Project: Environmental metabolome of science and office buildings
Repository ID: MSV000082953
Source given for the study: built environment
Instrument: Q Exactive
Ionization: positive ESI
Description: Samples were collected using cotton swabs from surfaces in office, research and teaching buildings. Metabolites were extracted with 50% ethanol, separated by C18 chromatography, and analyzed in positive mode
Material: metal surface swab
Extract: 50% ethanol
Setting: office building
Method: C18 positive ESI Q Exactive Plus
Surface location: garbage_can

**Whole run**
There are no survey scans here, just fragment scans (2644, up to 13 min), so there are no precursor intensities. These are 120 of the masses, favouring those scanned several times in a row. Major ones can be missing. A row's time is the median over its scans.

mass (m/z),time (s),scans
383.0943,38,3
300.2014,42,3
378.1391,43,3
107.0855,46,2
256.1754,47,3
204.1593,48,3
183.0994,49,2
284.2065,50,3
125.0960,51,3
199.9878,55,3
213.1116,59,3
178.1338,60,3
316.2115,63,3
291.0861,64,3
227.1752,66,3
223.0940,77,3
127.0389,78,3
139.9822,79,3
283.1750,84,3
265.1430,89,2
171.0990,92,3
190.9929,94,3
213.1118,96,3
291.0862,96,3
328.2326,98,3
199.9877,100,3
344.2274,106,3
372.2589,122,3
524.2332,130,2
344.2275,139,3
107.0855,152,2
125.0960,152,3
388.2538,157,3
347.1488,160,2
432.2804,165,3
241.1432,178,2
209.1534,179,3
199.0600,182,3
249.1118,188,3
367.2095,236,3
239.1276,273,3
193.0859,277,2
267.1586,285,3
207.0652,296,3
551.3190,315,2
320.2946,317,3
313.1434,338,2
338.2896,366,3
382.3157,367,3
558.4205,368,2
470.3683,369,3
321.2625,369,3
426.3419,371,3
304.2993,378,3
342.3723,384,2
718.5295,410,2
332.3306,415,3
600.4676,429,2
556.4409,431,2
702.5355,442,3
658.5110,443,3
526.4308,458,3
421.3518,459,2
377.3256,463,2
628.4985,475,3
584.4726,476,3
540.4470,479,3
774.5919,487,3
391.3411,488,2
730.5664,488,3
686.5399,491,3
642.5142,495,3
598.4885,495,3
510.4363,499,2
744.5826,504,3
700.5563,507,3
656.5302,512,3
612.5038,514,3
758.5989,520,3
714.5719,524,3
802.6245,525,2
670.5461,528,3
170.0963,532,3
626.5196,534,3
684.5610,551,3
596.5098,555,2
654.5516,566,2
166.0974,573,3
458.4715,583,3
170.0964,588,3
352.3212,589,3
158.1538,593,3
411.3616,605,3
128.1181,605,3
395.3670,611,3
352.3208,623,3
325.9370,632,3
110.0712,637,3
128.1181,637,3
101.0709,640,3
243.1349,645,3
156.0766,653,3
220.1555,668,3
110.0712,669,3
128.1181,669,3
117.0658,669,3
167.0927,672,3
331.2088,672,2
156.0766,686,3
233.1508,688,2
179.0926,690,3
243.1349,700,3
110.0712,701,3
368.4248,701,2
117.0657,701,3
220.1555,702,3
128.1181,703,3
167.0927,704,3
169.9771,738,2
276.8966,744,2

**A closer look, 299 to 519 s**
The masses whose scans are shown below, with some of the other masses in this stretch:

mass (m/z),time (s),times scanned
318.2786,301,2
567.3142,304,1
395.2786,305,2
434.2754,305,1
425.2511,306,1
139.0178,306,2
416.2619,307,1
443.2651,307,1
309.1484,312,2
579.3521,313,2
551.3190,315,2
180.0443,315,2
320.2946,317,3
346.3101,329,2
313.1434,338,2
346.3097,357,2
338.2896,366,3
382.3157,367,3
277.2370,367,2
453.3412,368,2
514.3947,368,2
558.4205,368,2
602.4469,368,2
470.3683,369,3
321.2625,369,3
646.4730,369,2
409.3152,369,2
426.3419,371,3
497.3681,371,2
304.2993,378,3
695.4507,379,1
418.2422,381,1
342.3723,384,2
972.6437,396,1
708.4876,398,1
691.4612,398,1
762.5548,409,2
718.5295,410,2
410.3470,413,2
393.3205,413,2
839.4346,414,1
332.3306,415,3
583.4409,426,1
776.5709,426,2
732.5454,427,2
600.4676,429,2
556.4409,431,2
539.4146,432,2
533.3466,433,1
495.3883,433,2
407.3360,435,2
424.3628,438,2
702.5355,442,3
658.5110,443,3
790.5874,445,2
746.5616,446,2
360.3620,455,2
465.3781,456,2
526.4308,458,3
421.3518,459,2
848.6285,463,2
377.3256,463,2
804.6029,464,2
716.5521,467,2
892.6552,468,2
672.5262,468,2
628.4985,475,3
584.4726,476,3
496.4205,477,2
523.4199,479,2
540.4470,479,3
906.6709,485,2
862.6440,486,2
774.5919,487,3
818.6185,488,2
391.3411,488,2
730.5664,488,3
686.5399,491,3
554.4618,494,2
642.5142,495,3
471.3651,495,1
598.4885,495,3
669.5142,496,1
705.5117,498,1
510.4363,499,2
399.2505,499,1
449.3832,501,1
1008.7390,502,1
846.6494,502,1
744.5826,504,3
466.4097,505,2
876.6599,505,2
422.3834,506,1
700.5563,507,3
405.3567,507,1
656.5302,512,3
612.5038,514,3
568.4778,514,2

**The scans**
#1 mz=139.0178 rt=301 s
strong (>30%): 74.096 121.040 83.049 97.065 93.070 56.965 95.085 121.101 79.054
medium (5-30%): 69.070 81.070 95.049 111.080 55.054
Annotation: By mass alone: 55.054 C4H7+. No confident formula. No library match.

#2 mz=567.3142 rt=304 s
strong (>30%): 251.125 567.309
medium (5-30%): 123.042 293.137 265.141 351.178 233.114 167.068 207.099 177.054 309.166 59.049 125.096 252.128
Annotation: By mass alone: 125.096 C8H13O+, 59.049 C3H7O+. No confident formula. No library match.

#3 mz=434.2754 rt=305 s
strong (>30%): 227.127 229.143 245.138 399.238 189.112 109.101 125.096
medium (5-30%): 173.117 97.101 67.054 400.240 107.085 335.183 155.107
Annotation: C21H40NO8+; most likely C21H36O8 as [M+NH4]+. No structure assigned. Confidence 0.98.
Peaks: 399.238: C21H35O7+ (H2O + NH3 lost) | 245.138: C12H21O5+ | 229.143: C12H21O4+ | 227.127: C12H19O4+ | 189.112: C9H17O4+ | 173.117: C9H17O3+ | 155.107: C9H15O2+ | 125.096: C8H13O+ | 109.101: C8H13+ | 107.085: C8H11+ | 97.101: C7H13+ | 67.054: C5H7+

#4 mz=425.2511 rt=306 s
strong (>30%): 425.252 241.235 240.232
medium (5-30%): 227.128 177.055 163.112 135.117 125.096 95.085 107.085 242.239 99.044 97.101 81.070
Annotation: C21H38NaO7+; most likely C21H38O7 as [M+Na]+. No structure assigned. This scan alone may not settle the call. Confidence 0.72.
Peaks: 425.252: precursor | 227.128: C12H19O4+ | 177.055: C10H9O3+ | 163.112: C11H15O+ | 135.117: C10H15+ | 125.096: C8H13O+ | 107.085: C8H11+ | 99.044: C5H7O2+ | 97.101: C7H13+ | 95.085: C7H11+ | 81.070: C6H9+

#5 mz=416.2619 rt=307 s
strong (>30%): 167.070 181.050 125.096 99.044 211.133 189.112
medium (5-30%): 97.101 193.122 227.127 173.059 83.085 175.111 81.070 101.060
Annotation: C21H38NO7+; most likely C21H34O7 as [M+NH4]+. No structure assigned. Confidence 0.87.
Peaks: 227.127: C12H19O4+ | 211.133: C12H19O3+ | 193.122: C12H17O2+ | 189.112: C9H17O4+ | 181.050: C9H9O4+ | 175.111: C12H15O+ | 173.059: C11H9O2+ | 167.070: C9H11O3+ | 125.096: C8H13O+ | 101.060: C5H9O2+ | 99.044: C5H7O2+ | 97.101: C7H13+ | 83.085: C6H11+ | 81.070: C6H9+

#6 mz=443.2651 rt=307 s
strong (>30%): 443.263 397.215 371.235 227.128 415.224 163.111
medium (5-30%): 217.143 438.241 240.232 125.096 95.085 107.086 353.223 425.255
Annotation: C23H39O8+; most likely C23H38O8 as [M+H]+. No structure assigned. This scan alone may not settle the call. Confidence 0.84.
Peaks: 443.263: precursor | 227.128: C12H19O4+ | 217.143: C11H21O4+ | 163.111: C11H15O+ | 125.096: C8H13O+ | 107.086: C8H11+ | 95.085: C7H11+

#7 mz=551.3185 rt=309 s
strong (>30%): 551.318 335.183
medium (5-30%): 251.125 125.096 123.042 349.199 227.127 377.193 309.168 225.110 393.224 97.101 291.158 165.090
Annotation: Ion formula probably C28H48NaO9+. Confidence 0.69.
Peaks: 551.318: precursor | 393.224: C20H34NaO6+ | 377.193: C19H30NaO6+ | 349.199: C18H30NaO5+ | 335.183: C17H28NaO5+ | 309.168: C15H26NaO5+ | 251.125: C12H20NaO4+ | 227.127: C12H19O4+ | 225.110: C10H18NaO4+ | 165.090: C10H13O2+ | 125.096: C8H13O+ | 123.042: C5H8NaO2+ | 97.101: C7H13+

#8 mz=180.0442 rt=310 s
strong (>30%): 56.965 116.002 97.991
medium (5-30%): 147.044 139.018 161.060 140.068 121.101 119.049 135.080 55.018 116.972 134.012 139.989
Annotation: By mass alone: 55.018 C3H3O+. No confident formula. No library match.

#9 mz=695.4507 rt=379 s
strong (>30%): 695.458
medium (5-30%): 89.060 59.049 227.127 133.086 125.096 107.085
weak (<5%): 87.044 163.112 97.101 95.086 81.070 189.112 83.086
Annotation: By mass alone: 133.086 C6H13O3+, 125.096 C8H13O+, 107.085 C8H11+, 97.101 C7H13+, 95.086 C7H11+, 89.060 C4H9O2+, 87.044 C4H7O2+, 83.086 C6H11+, 81.070 C6H9+, 59.049 C3H7O+. Often a marker: 133.086 (polyethylene glycol unit), 89.060 (polyethylene glycol unit); isomers are possible. No confident formula. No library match.

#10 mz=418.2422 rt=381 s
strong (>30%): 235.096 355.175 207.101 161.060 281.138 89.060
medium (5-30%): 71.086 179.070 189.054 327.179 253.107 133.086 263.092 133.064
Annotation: Neutral losses: C3H9NO2 to 327.179. By mass alone: 133.086 C6H13O3+, 89.060 C4H9O2+, 71.086 C5H11+. Often a marker: 133.086 (polyethylene glycol unit), 89.060 (polyethylene glycol unit); isomers are possible. No confident formula. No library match.

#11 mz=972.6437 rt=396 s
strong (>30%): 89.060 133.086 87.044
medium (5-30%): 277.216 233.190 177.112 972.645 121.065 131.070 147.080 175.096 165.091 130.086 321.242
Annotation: C48H94NO18+; most likely C48H90O18 as [M+NH4]+. No structure assigned. Confidence 0.71.
Possible structures for C48H90O18 [M+NH4]+ (probability): CC(C)(C)CC(C)(C)c1ccc(OCCOCCOCCOCCOCCOCCOCCOCCOCCOCCOCCOCCOCCOCCOCCOCCOCCO)cc1, p=0.41 | CCCCCCCCc1ccc(OCCOCCOCCOCCOCCOCCOCCOCCOCCOCCOCCOCCOCCOCCOCCOCCOCCO)cc1, p=0.09 | not listed, p=0.50
Peaks: 972.645: precursor | 321.242: C20H33O3+ | 277.216: C18H29O2+ | 233.190: C16H25O+ | 177.112: C8H17O4+ | 175.096: C8H15O4+ | 165.091: C10H13O2+ | 147.080: C10H11O+ | 133.086: C6H13O3+ | 131.070: C6H11O3+ | 121.065: C8H9O+ | 89.060: C4H9O2+ | 87.044: C4H7O2+

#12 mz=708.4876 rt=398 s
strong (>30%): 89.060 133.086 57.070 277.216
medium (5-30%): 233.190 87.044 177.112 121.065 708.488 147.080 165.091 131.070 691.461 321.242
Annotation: Likely Octoxynol-11, CC(C)(C)CC(C)(C)c1ccc(OCCOCCOCCOCCOCCOCCOCCOCCOCCOCCOCCO)cc1 (C36H66O12, [M+NH4]+). Confidence 0.75. Class: Benzene and substituted derivatives.
Possible structures for C36H66O12 [M+NH4]+ (probability): Octoxynol-11, CC(C)(C)CC(C)(C)c1ccc(OCCOCCOCCOCCOCCOCCOCCOCCOCCOCCOCCO)cc1, p=0.75 | CCCCCCCCc1ccc(OCCOCCOCCOCCOCCOCCOCCOCCOCCOCCOCCO)cc1, p=0.03 | not listed, p=0.22
Peaks: 708.488: precursor | 691.461: C36H67O12+ (NH3 lost) | 321.242: C20H33O3+ | 277.216: C18H29O2+ | 233.190: C16H25O+ | 177.112: C8H17O4+ | 165.091: C10H13O2+ | 147.080: C10H11O+ | 133.086: C6H13O3+ | 131.070: C6H11O3+ | 121.065: C8H9O+ | 89.060: C4H9O2+ | 87.044: C4H7O2+ | 57.070: C4H9+

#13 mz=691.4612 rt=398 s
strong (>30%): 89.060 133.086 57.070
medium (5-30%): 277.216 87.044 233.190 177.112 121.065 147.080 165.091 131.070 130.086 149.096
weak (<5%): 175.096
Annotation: Appears at about the same time as scan 12, and the two masses fit one molecule, C36H66O12, as [M+NH4]+ there and [M+H]+ here. [M+H]+ of C36H66O12; best candidate, uncertain: Octoxynol-11, CC(C)(C)CC(C)(C)c1ccc(OCCOCCOCCOCCOCCOCCOCCOCCOCCOCCOCCO)cc1. Confidence 0.53. Class: Benzene and substituted derivatives.
Possible structures for C36H66O12 [M+H]+ (probability): Octoxynol-11, CC(C)(C)CC(C)(C)c1ccc(OCCOCCOCCOCCOCCOCCOCCOCCOCCOCCOCCO)cc1, p=0.53 | CCCCCCCCc1ccc(OCCOCCOCCOCCOCCOCCOCCOCCOCCOCCOCCO)cc1, p=0.05 | not listed, p=0.42
Peaks: 277.216: C18H29O2+ | 233.190: C16H25O+ | 177.112: C8H17O4+ | 175.096: C8H15O4+ | 165.091: C10H13O2+ | 149.096: C10H13O+ | 147.080: C10H11O+ | 133.086: C6H13O3+ | 131.070: C6H11O3+ | 121.065: C8H9O+ | 89.060: C4H9O2+ | 87.044: C4H7O2+ | 57.070: C4H9+

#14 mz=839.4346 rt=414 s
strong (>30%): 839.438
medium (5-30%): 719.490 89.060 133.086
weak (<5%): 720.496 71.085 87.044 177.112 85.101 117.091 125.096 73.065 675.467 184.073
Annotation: By mass alone: 133.086 C6H13O3+, 125.096 C8H13O+, 117.091 C6H13O2+, 89.060 C4H9O2+, 87.044 C4H7O2+, 85.101 C6H13+, 73.065 C4H9O+, 71.085 C5H11+. Often a marker: 133.086 (polyethylene glycol unit), 89.060 (polyethylene glycol unit); isomers are possible. No confident formula. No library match.

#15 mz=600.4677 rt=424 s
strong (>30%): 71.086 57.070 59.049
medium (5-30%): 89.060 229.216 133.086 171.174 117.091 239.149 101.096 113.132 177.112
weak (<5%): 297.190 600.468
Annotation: C30H66NO10+; most likely C30H62O10 as [M+NH4]+. No structure assigned. Confidence 0.99. Class: Organooxygen compounds.
Possible structures for C30H62O10 [M+NH4]+ (probability): CCCCCCCCOCC(C)OCC(C)OCC(C)OCC(C)OCCOCCOCCOCCOCCO (in silico), p=0.16 | Polidocanol, CCCCCCCCCCCCOCCOCCOCCOCCOCCOCCOCCOCCOCCO, p=0.03 | not listed, p=0.81
Peaks: 600.468: precursor | 239.149: C10H23O6+ | 229.216: C14H29O2+ | 177.112: C8H17O4+ | 171.174: C11H23O+ | 133.086: C6H13O3+ | 117.091: C6H13O2+ | 113.132: C8H17+ | 101.096: C6H13O+ | 89.060: C4H9O2+ | 71.086: C5H11+ | 59.049: C3H7O+ | 57.070: C4H9+

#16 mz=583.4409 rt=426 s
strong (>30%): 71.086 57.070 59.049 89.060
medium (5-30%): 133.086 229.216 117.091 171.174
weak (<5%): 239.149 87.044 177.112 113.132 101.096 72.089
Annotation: Appears at about the same time as scan 15, and together they fit one molecule, C30H62O10, as [M+NH4]+ there and [M+H]+ here. [M+H]+ of C30H62O10; probably Polidocanol, CCCCCCCCCCCCOCCOCCOCCOCCOCCOCCOCCOCCOCCO or a near isomer. Confidence 0.80. Class: Organooxygen compounds.
Peaks: 239.149: C10H23O6+ | 229.216: C14H29O2+ | 177.112: C8H17O4+ | 171.174: C11H23O+ | 133.086: C6H13O3+ | 117.091: C6H13O2+ | 113.132: C8H17+ | 89.060: C4H9O2+ | 87.044: C4H7O2+ | 71.086: C5H11+ | 59.049: C3H7O+ | 57.070: C4H9+

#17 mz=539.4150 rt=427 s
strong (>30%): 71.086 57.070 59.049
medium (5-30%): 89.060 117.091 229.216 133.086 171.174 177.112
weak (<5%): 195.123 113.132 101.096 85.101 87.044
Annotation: Ion formula C28H59O9+; adduct and structure open. Confidence 0.98. Class: Organooxygen compounds.
Peaks: 229.216: C14H29O2+ | 195.123: C8H19O5+ | 177.112: C8H17O4+ | 171.174: C11H23O+ | 133.086: C6H13O3+ | 117.091: C6H13O2+ | 89.060: C4H9O2+ | 71.086: C5H11+ | 59.049: C3H7O+ | 57.070: C4H9+

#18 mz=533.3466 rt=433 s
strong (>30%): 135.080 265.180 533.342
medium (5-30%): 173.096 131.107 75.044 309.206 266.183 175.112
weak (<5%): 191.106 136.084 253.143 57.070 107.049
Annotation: Likely CCCCOCCOCC(O)COc1ccc(C(C)(C)c2ccc(OCC(O)COCCCC)cc2)cc1 (C31H48O7, [M+H]+). Confidence 0.74. Class: Benzene and substituted derivatives.
Possible structures for C31H48O7 [M+H]+ (probability): CCCCOCCOCC(O)COc1ccc(C(C)(C)c2ccc(OCC(O)COCCCC)cc2)cc1, p=0.74 | not listed, p=0.26
Peaks: 533.342: precursor | 309.206: C18H29O4+ | 265.180: C16H25O3+ | 253.143: C14H21O4+ | 191.106: C12H15O2+ | 175.112: C12H15O+ | 173.096: C12H13O+ | 135.080: C9H11O+ | 131.107: C7H15O2+ | 75.044: C3H7O2+ | 57.070: C4H9+

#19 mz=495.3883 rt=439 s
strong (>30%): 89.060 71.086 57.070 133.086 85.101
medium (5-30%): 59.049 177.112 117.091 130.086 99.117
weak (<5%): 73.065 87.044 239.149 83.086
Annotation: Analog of Laureth-5 (CCCCCCCCCCCCOCCOCCOCCOCCOCCO); mass difference +88.0524, +C4H8O2. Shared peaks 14, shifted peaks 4. Likely C26H54O8, observed as [M+H]+. The formula is firmer than the structure.
Peaks: 239.149: C10H23O6+ | 177.112: C8H17O4+ | 133.086: C6H13O3+ | 99.117: C7H15+ | 89.060: C4H9O2+ | 87.044: C4H7O2+ | 85.101: C6H13+ | 83.086: C6H11+ | 73.065: C4H9O+ | 71.086: C5H11+ | 57.070: C4H9+

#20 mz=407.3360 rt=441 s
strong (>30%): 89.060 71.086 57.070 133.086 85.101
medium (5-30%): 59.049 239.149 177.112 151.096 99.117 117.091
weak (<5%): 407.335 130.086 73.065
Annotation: Level 2: Laureth-5 | C22H46O6 | [M+H]+ | CCCCCCCCCCCCOCCOCCOCCOCCOCCO Branching and double-bond position are not determined by this spectrum. Compound class: Organic oxygen compounds / Organooxygen compounds.
Peaks: 407.335: precursor | 239.149: C10H23O6+ | 151.096: C6H15O4+ | 117.091: C6H13O2+ | 99.117: C7H15+ | 85.101: C6H13+ | 73.065: C4H9O+ | 71.086: C5H11+ | 57.070: C4H9+

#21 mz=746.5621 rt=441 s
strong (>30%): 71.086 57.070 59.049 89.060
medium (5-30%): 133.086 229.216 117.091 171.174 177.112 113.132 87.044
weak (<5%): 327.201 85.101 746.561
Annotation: C37H80NO13+; most likely C37H76O13 as [M+NH4]+. No structure assigned. Confidence 0.96. Class: Organooxygen compounds.
Possible structures for C37H76O13 [M+NH4]+ (probability): CCCCCCCCOCC(C)OCC(C)OCC(C)OCC(C)OCC(C)OCCOCCOCCOCCOCCOCCOCCO (in silico), p=0.16 | CCCCCCCCCCCCCOCCOCCOCCOCCOCCOCCOCCOCCOCCOCCOCCOCCO, p=0.03 | not listed, p=0.81
Peaks: 746.561: precursor | 327.201: C14H31O8+ | 229.216: C14H29O2+ | 177.112: C8H17O4+ | 171.174: C11H23O+ | 133.086: C6H13O3+ | 117.091: C6H13O2+ | 113.132: C8H17+ | 89.060: C4H9O2+ | 87.044: C4H7O2+ | 85.101: C6H13+ | 71.086: C5H11+ | 59.049: C3H7O+ | 57.070: C4H9+

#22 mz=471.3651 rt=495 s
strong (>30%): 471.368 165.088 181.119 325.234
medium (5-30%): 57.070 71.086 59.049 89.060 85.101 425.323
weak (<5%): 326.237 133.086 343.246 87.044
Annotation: C25H52NaO6+; most likely C25H52O6 as [M+Na]+. No structure assigned. Another ion of the same compound would help confirm this. Confidence 0.79.
Peaks: 471.368: precursor | 425.323: C23H46NaO5+ (C2H6O lost) | 343.246: C17H36NaO5+ | 325.234: C17H34NaO4+ | 181.119: C9H18NaO2+ | 87.044: C4H7O2+ | 85.101: C6H13+ | 71.086: C5H11+ | 59.049: C3H7O+ | 57.070: C4H9+

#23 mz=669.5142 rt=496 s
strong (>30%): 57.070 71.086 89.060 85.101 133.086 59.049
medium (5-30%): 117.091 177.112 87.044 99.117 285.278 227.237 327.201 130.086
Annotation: Ion formula C35H73O11+; adduct and structure open. Confidence 0.98. Class: Organooxygen compounds.
Peaks: 327.201: C14H31O8+ | 285.278: C18H37O2+ | 227.237: C15H31O+ | 177.112: C8H17O4+ | 133.086: C6H13O3+ | 117.091: C6H13O2+ | 99.117: C7H15+ | 89.060: C4H9O2+ | 87.044: C4H7O2+ | 85.101: C6H13+ | 71.086: C5H11+ | 59.049: C3H7O+ | 57.070: C4H9+

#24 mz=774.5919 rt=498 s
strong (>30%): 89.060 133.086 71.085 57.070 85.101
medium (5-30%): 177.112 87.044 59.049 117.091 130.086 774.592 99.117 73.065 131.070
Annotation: C39H84NO13+; most likely C39H80O13 as [M+NH4]+. No structure assigned. Confidence 0.79.
Possible structures for C39H80O13 [M+NH4]+ (probability): CCCCCCCCCCCCCCCOCCOCCOCCOCCOCCOCCOCCOCCOCCOCCOCCOCCO, p=0.08 | CCCCCCCCCCCCCOCC(C)OCC(C)OCCOCCOCCOCCOCCOCCOCCOCCOCCOCCO (in silico), p=0.03 | CCCCCCCCCCCCOCC(C)OCC(C)OCC(C)OCCOCCOCCOCCOCCOCCOCCOCCOCCO (in silico), p=0.03 | not listed, p=0.86
Peaks: 774.592: precursor | 177.112: C8H17O4+ | 133.086: C6H13O3+ | 131.070: C6H11O3+ | 117.091: C6H13O2+ | 99.117: C7H15+ | 89.060: C4H9O2+ | 87.044: C4H7O2+ | 85.101: C6H13+ | 73.065: C4H9O+ | 71.085: C5H11+ | 59.049: C3H7O+ | 57.070: C4H9+

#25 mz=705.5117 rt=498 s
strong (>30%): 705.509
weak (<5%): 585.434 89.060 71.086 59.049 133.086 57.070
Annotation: [M+Na]+ of C36H74O11; a weak lead is CCCCCCCCCCCCCCCCOCCOCCOCCOCCOCCOCCOCCOCCOCCOCCO or something close to it. Confidence 0.51. Class: Organooxygen compounds. Another ion of the same compound would help confirm this.
Peaks: 705.509: precursor | 133.086: C6H13O3+ | 89.060: C4H9O2+ | 71.086: C5H11+ | 59.049: C3H7O+ | 57.070: C4H9+

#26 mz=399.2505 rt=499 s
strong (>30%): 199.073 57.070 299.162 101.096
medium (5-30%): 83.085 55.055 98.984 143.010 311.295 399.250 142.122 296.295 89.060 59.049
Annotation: Likely Tri(butoxyethyl)phosphate, CCCCOCCOP(=O)(OCCOCCCC)OCCOCCCC (C18H39O7P, [M+H]+). Confidence 0.78. Class: Organic phosphoric acids and derivatives.
Possible structures for C18H39O7P [M+H]+ (probability): Tri(butoxyethyl)phosphate, CCCCOCCOP(=O)(OCCOCCCC)OCCOCCCC, p=0.78 | not listed, p=0.22
Peaks: 399.250: precursor | 299.162: C12H28O6P+ | 199.073: C6H16O5P+ | 143.010: C2H8O5P+ | 101.096: C6H13O+ | 98.984: H4O4P+ | 89.060: C4H9O2+ | 83.085: C6H11+ | 59.049: C3H7O+ | 57.070: C4H9+ | 55.055: C4H7+

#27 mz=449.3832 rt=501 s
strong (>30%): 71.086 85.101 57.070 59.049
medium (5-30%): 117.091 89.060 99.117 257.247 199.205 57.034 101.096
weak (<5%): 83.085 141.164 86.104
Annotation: C25H53O6+; most likely C25H52O6 as [M+H]+. No structure assigned. Confidence 0.95. Class: Organooxygen compounds.
Possible structures for C25H52O6 [M+H]+ (probability): CCCCCCCCCCCCOCC(C)OCC(C)OCC(C)OCCOCCO, p=0.13 | CCCCCCCCCCOCC(C)OCC(C)OCC(C)OCC(C)OCC(C)O (in silico), p=0.06 | CCCCCCCCCCOC(C)COC(C)COC(C)COC(C)COC(C)CO, p=0.04 | not listed, p=0.77
Peaks: 257.247: C16H33O2+ | 199.205: C13H27O+ | 117.091: C6H13O2+ | 101.096: C6H13O+ | 99.117: C7H15+ | 85.101: C6H13+ | 71.086: C5H11+ | 59.049: C3H7O+ | 57.070: C4H9+ | 57.034: C3H5O+

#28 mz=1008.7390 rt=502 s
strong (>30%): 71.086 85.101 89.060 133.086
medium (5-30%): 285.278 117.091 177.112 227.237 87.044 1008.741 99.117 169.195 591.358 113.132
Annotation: C50H106NO18+; most likely C50H102O18 as [M+NH4]+. No structure assigned. This scan alone may not settle the call. Confidence 0.79.
Possible structures for C50H102O18 [M+NH4]+ (probability): CCCCCCCCCCCCCCCCOCCOCCOCCOCCOCCOCCOCCOCCOCCOCCOCCOCCOCCOCCOCCOCCOCCO, p=0.40 | not listed, p=0.60
Peaks: 1008.741: precursor | 591.358: C26H55O14+ | 285.278: C18H37O2+ | 227.237: C15H31O+ | 177.112: C8H17O4+ | 169.195: C12H25+ | 133.086: C6H13O3+ | 117.091: C6H13O2+ | 113.132: C8H17+ | 99.117: C7H15+ | 89.060: C4H9O2+ | 87.044: C4H7O2+ | 85.101: C6H13+ | 71.086: C5H11+

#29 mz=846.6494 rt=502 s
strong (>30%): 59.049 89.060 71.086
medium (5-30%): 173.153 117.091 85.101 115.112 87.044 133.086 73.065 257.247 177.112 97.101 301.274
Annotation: C43H92NO14+; most likely C43H88O14 as [M+NH4]+. No structure assigned. Confidence 0.78. Class: Organooxygen compounds.
Possible structures for C43H88O14 [M+NH4]+ (probability): CCCCCCCCCCCCOCC(C)OCC(C)OCC(C)OCC(C)OCC(C)OCCOCCOCCOCCOCCOCCOCCOCCO (in silico), p=0.14 | not listed, p=0.86
Peaks: 301.274: C18H37O3+ | 257.247: C16H33O2+ | 177.112: C8H17O4+ | 173.153: C10H21O2+ | 133.086: C6H13O3+ | 117.091: C6H13O2+ | 115.112: C7H15O+ | 97.101: C7H13+ | 89.060: C4H9O2+ | 87.044: C4H7O2+ | 85.101: C6H13+ | 73.065: C4H9O+ | 71.086: C5H11+ | 59.049: C3H7O+

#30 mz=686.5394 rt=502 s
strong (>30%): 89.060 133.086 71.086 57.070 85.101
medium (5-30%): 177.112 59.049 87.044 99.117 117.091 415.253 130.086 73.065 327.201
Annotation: [M+NH4]+ of C35H72O11; a weak lead is CCCCCCCCCCCCCCCOCCOCCOCCOCCOCCOCCOCCOCCOCCOCCO or something close to it. Confidence 0.52. Class: Organooxygen compounds.
Possible structures for C35H72O11 [M+NH4]+ (probability): CCCCCCCCCCCCCCCOCCOCCOCCOCCOCCOCCOCCOCCOCCOCCO, p=0.40 | not listed, p=0.60
Peaks: 415.253: C18H39O10+ | 327.201: C14H31O8+ | 177.112: C8H17O4+ | 133.086: C6H13O3+ | 117.091: C6H13O2+ | 99.117: C7H15+ | 89.060: C4H9O2+ | 87.044: C4H7O2+ | 85.101: C6H13+ | 73.065: C4H9O+ | 71.086: C5H11+ | 59.049: C3H7O+ | 57.070: C4H9+

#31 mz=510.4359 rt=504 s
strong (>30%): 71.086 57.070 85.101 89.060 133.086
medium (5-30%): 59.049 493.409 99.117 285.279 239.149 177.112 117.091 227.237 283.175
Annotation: [M+NH4]+ of C27H56O7; a weak lead is CCCCCCCCCCCCCCCOCCOCCOCCOCCOCCOCCO or something close to it. Confidence 0.52. Class: Organooxygen compounds.
Possible structures for C27H56O7 [M+NH4]+ (probability): CCCCCCCCCCCCCCCOCCOCCOCCOCCOCCOCCO, p=0.36 | CCCCCCCCCCCCOCCOCCOCCOCCOCCOCCOC(C)C, p=0.05 | not listed, p=0.59
Peaks: 493.409: C27H57O7+ (NH3 lost) | 283.175: C12H27O7+ | 239.149: C10H23O6+ | 227.237: C15H31O+ | 117.091: C6H13O2+ | 99.117: C7H15+ | 85.101: C6H13+ | 71.086: C5H11+ | 59.049: C3H7O+ | 57.070: C4H9+

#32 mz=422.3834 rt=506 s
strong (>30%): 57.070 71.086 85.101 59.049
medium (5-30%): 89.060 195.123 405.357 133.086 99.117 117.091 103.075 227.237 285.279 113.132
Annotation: C23H52NO5+; most likely C23H48O5 as [M+NH4]+. No structure assigned. Confidence 0.97. Class: Organooxygen compounds.
Possible structures for C23H48O5 [M+NH4]+ (probability): CCCCCCCCCCCCOCC(C)OCC(C)OCC(C)OCCO (in silico), p=0.14 | CCCCCCCCCCCCOCC(C)OCC(C)OCCOCC(C)O (in silico), p=0.03 | not listed, p=0.83
Peaks: 405.357: C23H49O5+ (NH3 lost) | 227.237: C15H31O+ | 195.123: C8H19O5+ | 117.091: C6H13O2+ | 113.132: C8H17+ | 103.075: C5H11O2+ | 99.117: C7H15+ | 85.101: C6H13+ | 71.086: C5H11+ | 59.049: C3H7O+ | 57.070: C4H9+

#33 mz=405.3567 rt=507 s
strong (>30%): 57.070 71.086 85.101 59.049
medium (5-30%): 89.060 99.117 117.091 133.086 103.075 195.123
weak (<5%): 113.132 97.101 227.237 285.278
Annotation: Elutes with scan 32, and together they fit one molecule, C23H48O5, as [M+NH4]+ there and [M+H]+ here. The ion is then C23H49O5+.
Peaks: 195.123: C8H19O5+ | 117.091: C6H13O2+ | 113.132: C8H17+ | 103.075: C5H11O2+ | 99.117: C7H15+ | 85.101: C6H13+ | 71.086: C5H11+ | 59.049: C3H7O+ | 57.070: C4H9+

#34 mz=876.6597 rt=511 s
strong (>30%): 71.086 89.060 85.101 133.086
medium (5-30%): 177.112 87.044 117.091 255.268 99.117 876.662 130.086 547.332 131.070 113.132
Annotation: C44H94NO15+; most likely C44H90O15 as [M+NH4]+. No structure assigned. Confidence 0.83.
Possible structures for C44H90O15 [M+NH4]+ (probability): CCCCCCCCCCCCOCC(C)OCC(C)OCC(C)OCC(C)OCCOCCOCCOCCOCCOCCOCCOCCOCCOCCO (in silico), p=0.19 | not listed, p=0.81
Peaks: 876.662: precursor | 547.332: C24H51O13+ | 255.268: C17H35O+ | 177.112: C8H17O4+ | 133.086: C6H13O3+ | 131.070: C6H11O3+ | 117.091: C6H13O2+ | 113.132: C8H17+ | 99.117: C7H15+ | 89.060: C4H9O2+ | 87.044: C4H7O2+ | 85.101: C6H13+ | 71.086: C5H11+

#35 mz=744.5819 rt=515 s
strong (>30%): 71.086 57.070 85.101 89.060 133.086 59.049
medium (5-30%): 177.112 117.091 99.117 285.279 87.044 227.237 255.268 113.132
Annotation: C38H82NO12+; most likely C38H78O12 as [M+NH4]+. No structure assigned. Confidence 0.89. Class: Organooxygen compounds.
Possible structures for C38H78O12 [M+NH4]+ (probability): CCCCCCCCCCCCOCC(C)OCC(C)OCC(C)OCC(C)OCCOCCOCCOCCOCCOCCOCCO (in silico), p=0.15 | not listed, p=0.85
Peaks: 285.279: C18H37O2+ | 255.268: C17H35O+ | 227.237: C15H31O+ | 177.112: C8H17O4+ | 133.086: C6H13O3+ | 117.091: C6H13O2+ | 113.132: C8H17+ | 99.117: C7H15+ | 89.060: C4H9O2+ | 87.044: C4H7O2+ | 85.101: C6H13+ | 71.086: C5H11+ | 59.049: C3H7O+ | 57.070: C4H9+

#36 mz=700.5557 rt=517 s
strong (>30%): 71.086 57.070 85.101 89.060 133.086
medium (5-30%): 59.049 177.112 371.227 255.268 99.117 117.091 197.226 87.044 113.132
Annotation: C36H78NO11+; most likely C36H74O11 as [M+NH4]+. No structure assigned. Confidence 0.97. Class: Organooxygen compounds.
Peaks: 371.227: C16H35O9+ | 255.268: C17H35O+ | 197.226: C14H29+ | 177.112: C8H17O4+ | 133.086: C6H13O3+ | 117.091: C6H13O2+ | 113.132: C8H17+ | 99.117: C7H15+ | 89.060: C4H9O2+ | 87.044: C4H7O2+ | 85.101: C6H13+ | 71.086: C5H11+ | 59.049: C3H7O+ | 57.070: C4H9+

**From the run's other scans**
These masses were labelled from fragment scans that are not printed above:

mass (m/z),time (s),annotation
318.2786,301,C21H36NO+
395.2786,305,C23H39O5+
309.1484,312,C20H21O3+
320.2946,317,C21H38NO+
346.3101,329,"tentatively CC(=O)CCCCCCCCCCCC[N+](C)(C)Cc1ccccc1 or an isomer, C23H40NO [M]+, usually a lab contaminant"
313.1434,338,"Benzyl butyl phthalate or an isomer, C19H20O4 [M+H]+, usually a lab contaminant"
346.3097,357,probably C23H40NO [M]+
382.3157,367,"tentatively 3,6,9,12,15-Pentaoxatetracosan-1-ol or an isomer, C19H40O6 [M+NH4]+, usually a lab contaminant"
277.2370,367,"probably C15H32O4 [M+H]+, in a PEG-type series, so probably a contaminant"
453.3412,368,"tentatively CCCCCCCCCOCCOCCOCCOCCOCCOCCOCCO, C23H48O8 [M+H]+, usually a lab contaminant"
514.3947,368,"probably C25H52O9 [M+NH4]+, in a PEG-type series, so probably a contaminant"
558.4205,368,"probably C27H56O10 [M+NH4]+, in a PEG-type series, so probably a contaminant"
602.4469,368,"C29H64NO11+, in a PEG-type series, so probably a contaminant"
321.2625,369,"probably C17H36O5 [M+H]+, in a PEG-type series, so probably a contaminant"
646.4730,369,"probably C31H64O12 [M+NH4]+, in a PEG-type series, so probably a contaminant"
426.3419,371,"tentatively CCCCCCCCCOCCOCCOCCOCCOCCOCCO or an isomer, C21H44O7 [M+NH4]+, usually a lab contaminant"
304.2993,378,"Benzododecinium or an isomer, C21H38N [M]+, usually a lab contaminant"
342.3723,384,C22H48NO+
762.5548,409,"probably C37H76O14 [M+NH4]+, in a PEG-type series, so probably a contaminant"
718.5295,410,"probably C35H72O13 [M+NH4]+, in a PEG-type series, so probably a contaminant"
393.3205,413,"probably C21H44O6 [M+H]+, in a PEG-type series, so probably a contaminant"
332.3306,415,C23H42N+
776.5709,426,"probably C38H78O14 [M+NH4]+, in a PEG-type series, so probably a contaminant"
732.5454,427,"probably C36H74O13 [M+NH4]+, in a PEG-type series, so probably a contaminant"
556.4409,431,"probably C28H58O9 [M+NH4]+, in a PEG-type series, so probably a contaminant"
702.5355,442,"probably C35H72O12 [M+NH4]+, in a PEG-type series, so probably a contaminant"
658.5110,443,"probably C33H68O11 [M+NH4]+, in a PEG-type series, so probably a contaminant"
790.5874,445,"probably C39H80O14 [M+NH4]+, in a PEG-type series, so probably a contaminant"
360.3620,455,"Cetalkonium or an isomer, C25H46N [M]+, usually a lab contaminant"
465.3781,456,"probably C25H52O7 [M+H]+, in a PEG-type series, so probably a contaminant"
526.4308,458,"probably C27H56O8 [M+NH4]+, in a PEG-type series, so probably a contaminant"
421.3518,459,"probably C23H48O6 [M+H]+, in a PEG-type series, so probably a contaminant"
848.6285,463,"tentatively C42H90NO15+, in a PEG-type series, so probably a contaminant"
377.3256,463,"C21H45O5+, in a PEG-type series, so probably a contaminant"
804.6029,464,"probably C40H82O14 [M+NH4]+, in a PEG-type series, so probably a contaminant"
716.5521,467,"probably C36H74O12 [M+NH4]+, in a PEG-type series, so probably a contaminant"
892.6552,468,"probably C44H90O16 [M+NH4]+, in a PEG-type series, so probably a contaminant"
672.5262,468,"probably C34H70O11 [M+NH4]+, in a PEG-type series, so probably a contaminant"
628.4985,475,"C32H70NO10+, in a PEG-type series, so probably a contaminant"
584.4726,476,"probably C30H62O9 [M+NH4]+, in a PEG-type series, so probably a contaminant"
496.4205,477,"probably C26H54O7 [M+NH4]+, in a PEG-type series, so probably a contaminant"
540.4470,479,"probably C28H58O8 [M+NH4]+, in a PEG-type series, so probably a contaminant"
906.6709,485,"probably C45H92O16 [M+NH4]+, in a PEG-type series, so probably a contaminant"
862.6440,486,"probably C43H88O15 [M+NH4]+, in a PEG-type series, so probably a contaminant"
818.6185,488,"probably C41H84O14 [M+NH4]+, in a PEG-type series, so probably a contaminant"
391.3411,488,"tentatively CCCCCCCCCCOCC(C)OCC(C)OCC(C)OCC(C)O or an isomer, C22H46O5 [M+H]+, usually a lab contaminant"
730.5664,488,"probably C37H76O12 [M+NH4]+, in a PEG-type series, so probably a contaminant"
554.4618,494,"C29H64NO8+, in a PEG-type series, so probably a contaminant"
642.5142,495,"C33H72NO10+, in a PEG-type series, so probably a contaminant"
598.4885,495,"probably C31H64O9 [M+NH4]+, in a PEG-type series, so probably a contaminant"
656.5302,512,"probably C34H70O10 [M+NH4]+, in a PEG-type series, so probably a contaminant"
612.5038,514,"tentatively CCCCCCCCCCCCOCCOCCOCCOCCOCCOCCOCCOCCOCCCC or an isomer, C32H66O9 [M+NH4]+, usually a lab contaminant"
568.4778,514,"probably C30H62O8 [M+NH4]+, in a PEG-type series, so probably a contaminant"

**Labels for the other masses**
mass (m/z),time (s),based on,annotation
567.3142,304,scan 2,unknown
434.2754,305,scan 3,probably C21H36O8 [M+NH4]+
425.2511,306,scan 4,probably C21H38O7 [M+Na]+
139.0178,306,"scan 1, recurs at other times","unknown (perhaps background, or a peak's tail)"
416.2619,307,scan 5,probably C21H34O7 [M+NH4]+
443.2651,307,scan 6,probably C23H38O8 [M+H]+
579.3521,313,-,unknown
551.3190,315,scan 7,tentatively C28H48NaO9+
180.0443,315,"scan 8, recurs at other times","unknown (perhaps background, or a peak's tail)"
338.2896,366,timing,"probably [M+NH4]+ of the molecule that gives 321.2625 (C17H36O5), in a PEG-type series, so probably a contaminant"
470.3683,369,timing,"probably [M+NH4]+ of the molecule that gives 453.3412 (tentatively CCCCCCCCCOCCOCCOCCOCCOCCOCCOCCO), usually a lab contaminant"
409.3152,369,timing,"probably [M+H]+ of the molecule that gives 426.3419 (tentatively CCCCCCCCCOCCOCCOCCOCCOCCOCCO or an isomer), usually a lab contaminant"
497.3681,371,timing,"probably [M+H]+ of the molecule that gives 514.3947 (C25H52O9), in a PEG-type series, so probably a contaminant"
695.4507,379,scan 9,unknown
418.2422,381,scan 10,unknown
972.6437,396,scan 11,"probably C48H90O18 [M+NH4]+, in a PEG-type series, so probably a contaminant"
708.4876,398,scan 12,"likely Octoxynol-11, C36H66O12 [M+NH4]+, usually a lab contaminant"
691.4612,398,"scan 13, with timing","probably [M+H]+ of the molecule that gives 708.4876 (likely Octoxynol-11), usually a lab contaminant"
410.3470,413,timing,"probably [M+NH4]+ of the molecule that gives 393.3205 (C21H44O6), in a PEG-type series, so probably a contaminant"
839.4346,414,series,"likely a PEG-type polymer or detergent, one of a series 44.026 Da apart in neutral mass"
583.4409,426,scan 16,"likely Polidocanol or an isomer, C30H62O10 [M+H]+, usually a lab contaminant"
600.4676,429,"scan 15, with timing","probably [M+NH4]+ of the molecule that gives 583.4409 (likely Polidocanol or an isomer), usually a lab contaminant"
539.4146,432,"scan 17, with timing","probably [M+H]+ of the molecule that gives 556.4409 (C28H58O9), in a PEG-type series, so probably a contaminant"
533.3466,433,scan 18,"likely CCCCOCCOCC(O)COc1ccc(C(C)(C)c2ccc(OCC(O)COCCCC)cc2)cc1, C31H48O7 [M+H]+, usually a lab contaminant"
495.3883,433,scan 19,"probably C26H54O8 [M+H]+, in a PEG-type series, so probably a contaminant"
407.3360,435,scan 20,"putatively Laureth-5 or an isomer, C22H46O6 [M+H]+, usually a lab contaminant"
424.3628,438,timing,"probably [M+NH4]+ of the molecule that gives 407.3360 (putatively Laureth-5 or an isomer), usually a lab contaminant"
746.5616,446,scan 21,"probably C37H76O13 [M+NH4]+, in a PEG-type series, so probably a contaminant"
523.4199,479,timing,"probably [M+H]+ of the molecule that gives 540.4470 (C28H58O8), in a PEG-type series, so probably a contaminant"
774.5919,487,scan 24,"probably C39H80O13 [M+NH4]+, in a PEG-type series, so probably a contaminant"
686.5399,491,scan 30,"tentatively CCCCCCCCCCCCCCCOCCOCCOCCOCCOCCOCCOCCOCCOCCOCCO or an isomer, C35H72O11 [M+NH4]+, usually a lab contaminant"
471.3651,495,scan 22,probably C25H52O6 [M+Na]+
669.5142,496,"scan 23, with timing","probably [M+H]+ of the molecule that gives 686.5399 (C35H72O11), usually a lab contaminant"
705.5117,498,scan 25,"tentatively CCCCCCCCCCCCCCCCOCCOCCOCCOCCOCCOCCOCCOCCOCCOCCO or an isomer, C36H74O11 [M+Na]+, usually a lab contaminant"
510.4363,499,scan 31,"tentatively CCCCCCCCCCCCCCCOCCOCCOCCOCCOCCOCCO or an isomer, C27H56O7 [M+NH4]+, usually a lab contaminant"
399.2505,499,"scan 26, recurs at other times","likely Tri(butoxyethyl)phosphate, C18H39O7P [M+H]+, usually a lab contaminant (perhaps background, or a peak's tail)"
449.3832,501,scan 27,probably C25H52O6 [M+H]+
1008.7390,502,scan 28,"probably C50H102O18 [M+NH4]+, in a PEG-type series, so probably a contaminant"
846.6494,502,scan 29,"probably C43H88O14 [M+NH4]+, in a PEG-type series, so probably a contaminant"
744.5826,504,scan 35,"probably C38H78O12 [M+NH4]+, in a PEG-type series, so probably a contaminant"
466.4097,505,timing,probably [M+NH4]+ of the molecule that gives 449.3832 (C25H52O6)
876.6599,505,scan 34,"probably C44H90O15 [M+NH4]+, in a PEG-type series, so probably a contaminant"
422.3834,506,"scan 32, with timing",probably [M+NH4]+ of the molecule that gives 405.3567 (C23H48O5)
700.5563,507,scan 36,"probably C36H74O11 [M+NH4]+, in a PEG-type series, so probably a contaminant"
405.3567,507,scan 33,probably C23H48O5 [M+H]+

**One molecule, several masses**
- At 368 s, 2 masses probably come from one molecule, tentatively CCCCCCCCCOCCOCCOCCOCCOCCOCCOCCO (C23H48O8), usually a lab contaminant: 453.3412 [M+H]+ and 470.3683 [M+NH4]+.
- At 368 s, 2 masses probably come from one molecule, C25H52O9, in a PEG-type series, so probably a contaminant: 514.3947 [M+NH4]+ and 497.3681 [M+H]+.
- At 369 s, 2 masses probably come from one molecule, C17H36O5, in a PEG-type series, so probably a contaminant: 321.2625 [M+H]+ and 338.2896 [M+NH4]+.
- At 371 s, 2 masses probably come from one molecule, tentatively CCCCCCCCCOCCOCCOCCOCCOCCOCCO or an isomer (C21H44O7), usually a lab contaminant: 426.3419 [M+NH4]+ and 409.3152 [M+H]+.
- At 398 s, 2 masses probably come from one molecule, likely Octoxynol-11 (C36H66O12), usually a lab contaminant: 708.4876 [M+NH4]+ and 691.4612 [M+H]+.
- At 413 s, 2 masses probably come from one molecule, C21H44O6, in a PEG-type series, so probably a contaminant: 393.3205 [M+H]+ and 410.3470 [M+NH4]+.
- At 426 s, 2 masses probably come from one molecule, likely Polidocanol or an isomer (C30H62O10), usually a lab contaminant: 583.4409 [M+H]+ and 600.4676 [M+NH4]+.
- At 431 s, 2 masses probably come from one molecule, C28H58O9, in a PEG-type series, so probably a contaminant: 556.4409 [M+NH4]+ and 539.4146 [M+H]+.
- At 435 s, 2 masses probably come from one molecule, putatively Laureth-5 or an isomer (C22H46O6), usually a lab contaminant: 407.3360 [M+H]+ and 424.3628 [M+NH4]+.
- At 479 s, 2 masses probably come from one molecule, C28H58O8, in a PEG-type series, so probably a contaminant: 540.4470 [M+NH4]+ and 523.4199 [M+H]+.
- At 491 s, 2 masses probably come from one molecule, tentatively CCCCCCCCCCCCCCCOCCOCCOCCOCCOCCOCCOCCOCCOCCOCCO or an isomer (C35H72O11), usually a lab contaminant: 686.5399 [M+NH4]+ and 669.5142 [M+H]+.
- At 501 s, 2 masses probably come from one molecule, C25H52O6: 449.3832 [M+H]+ and 466.4097 [M+NH4]+.
- At 507 s, 2 masses probably come from one molecule, C23H48O5: 405.3567 [M+H]+ and 422.3834 [M+NH4]+.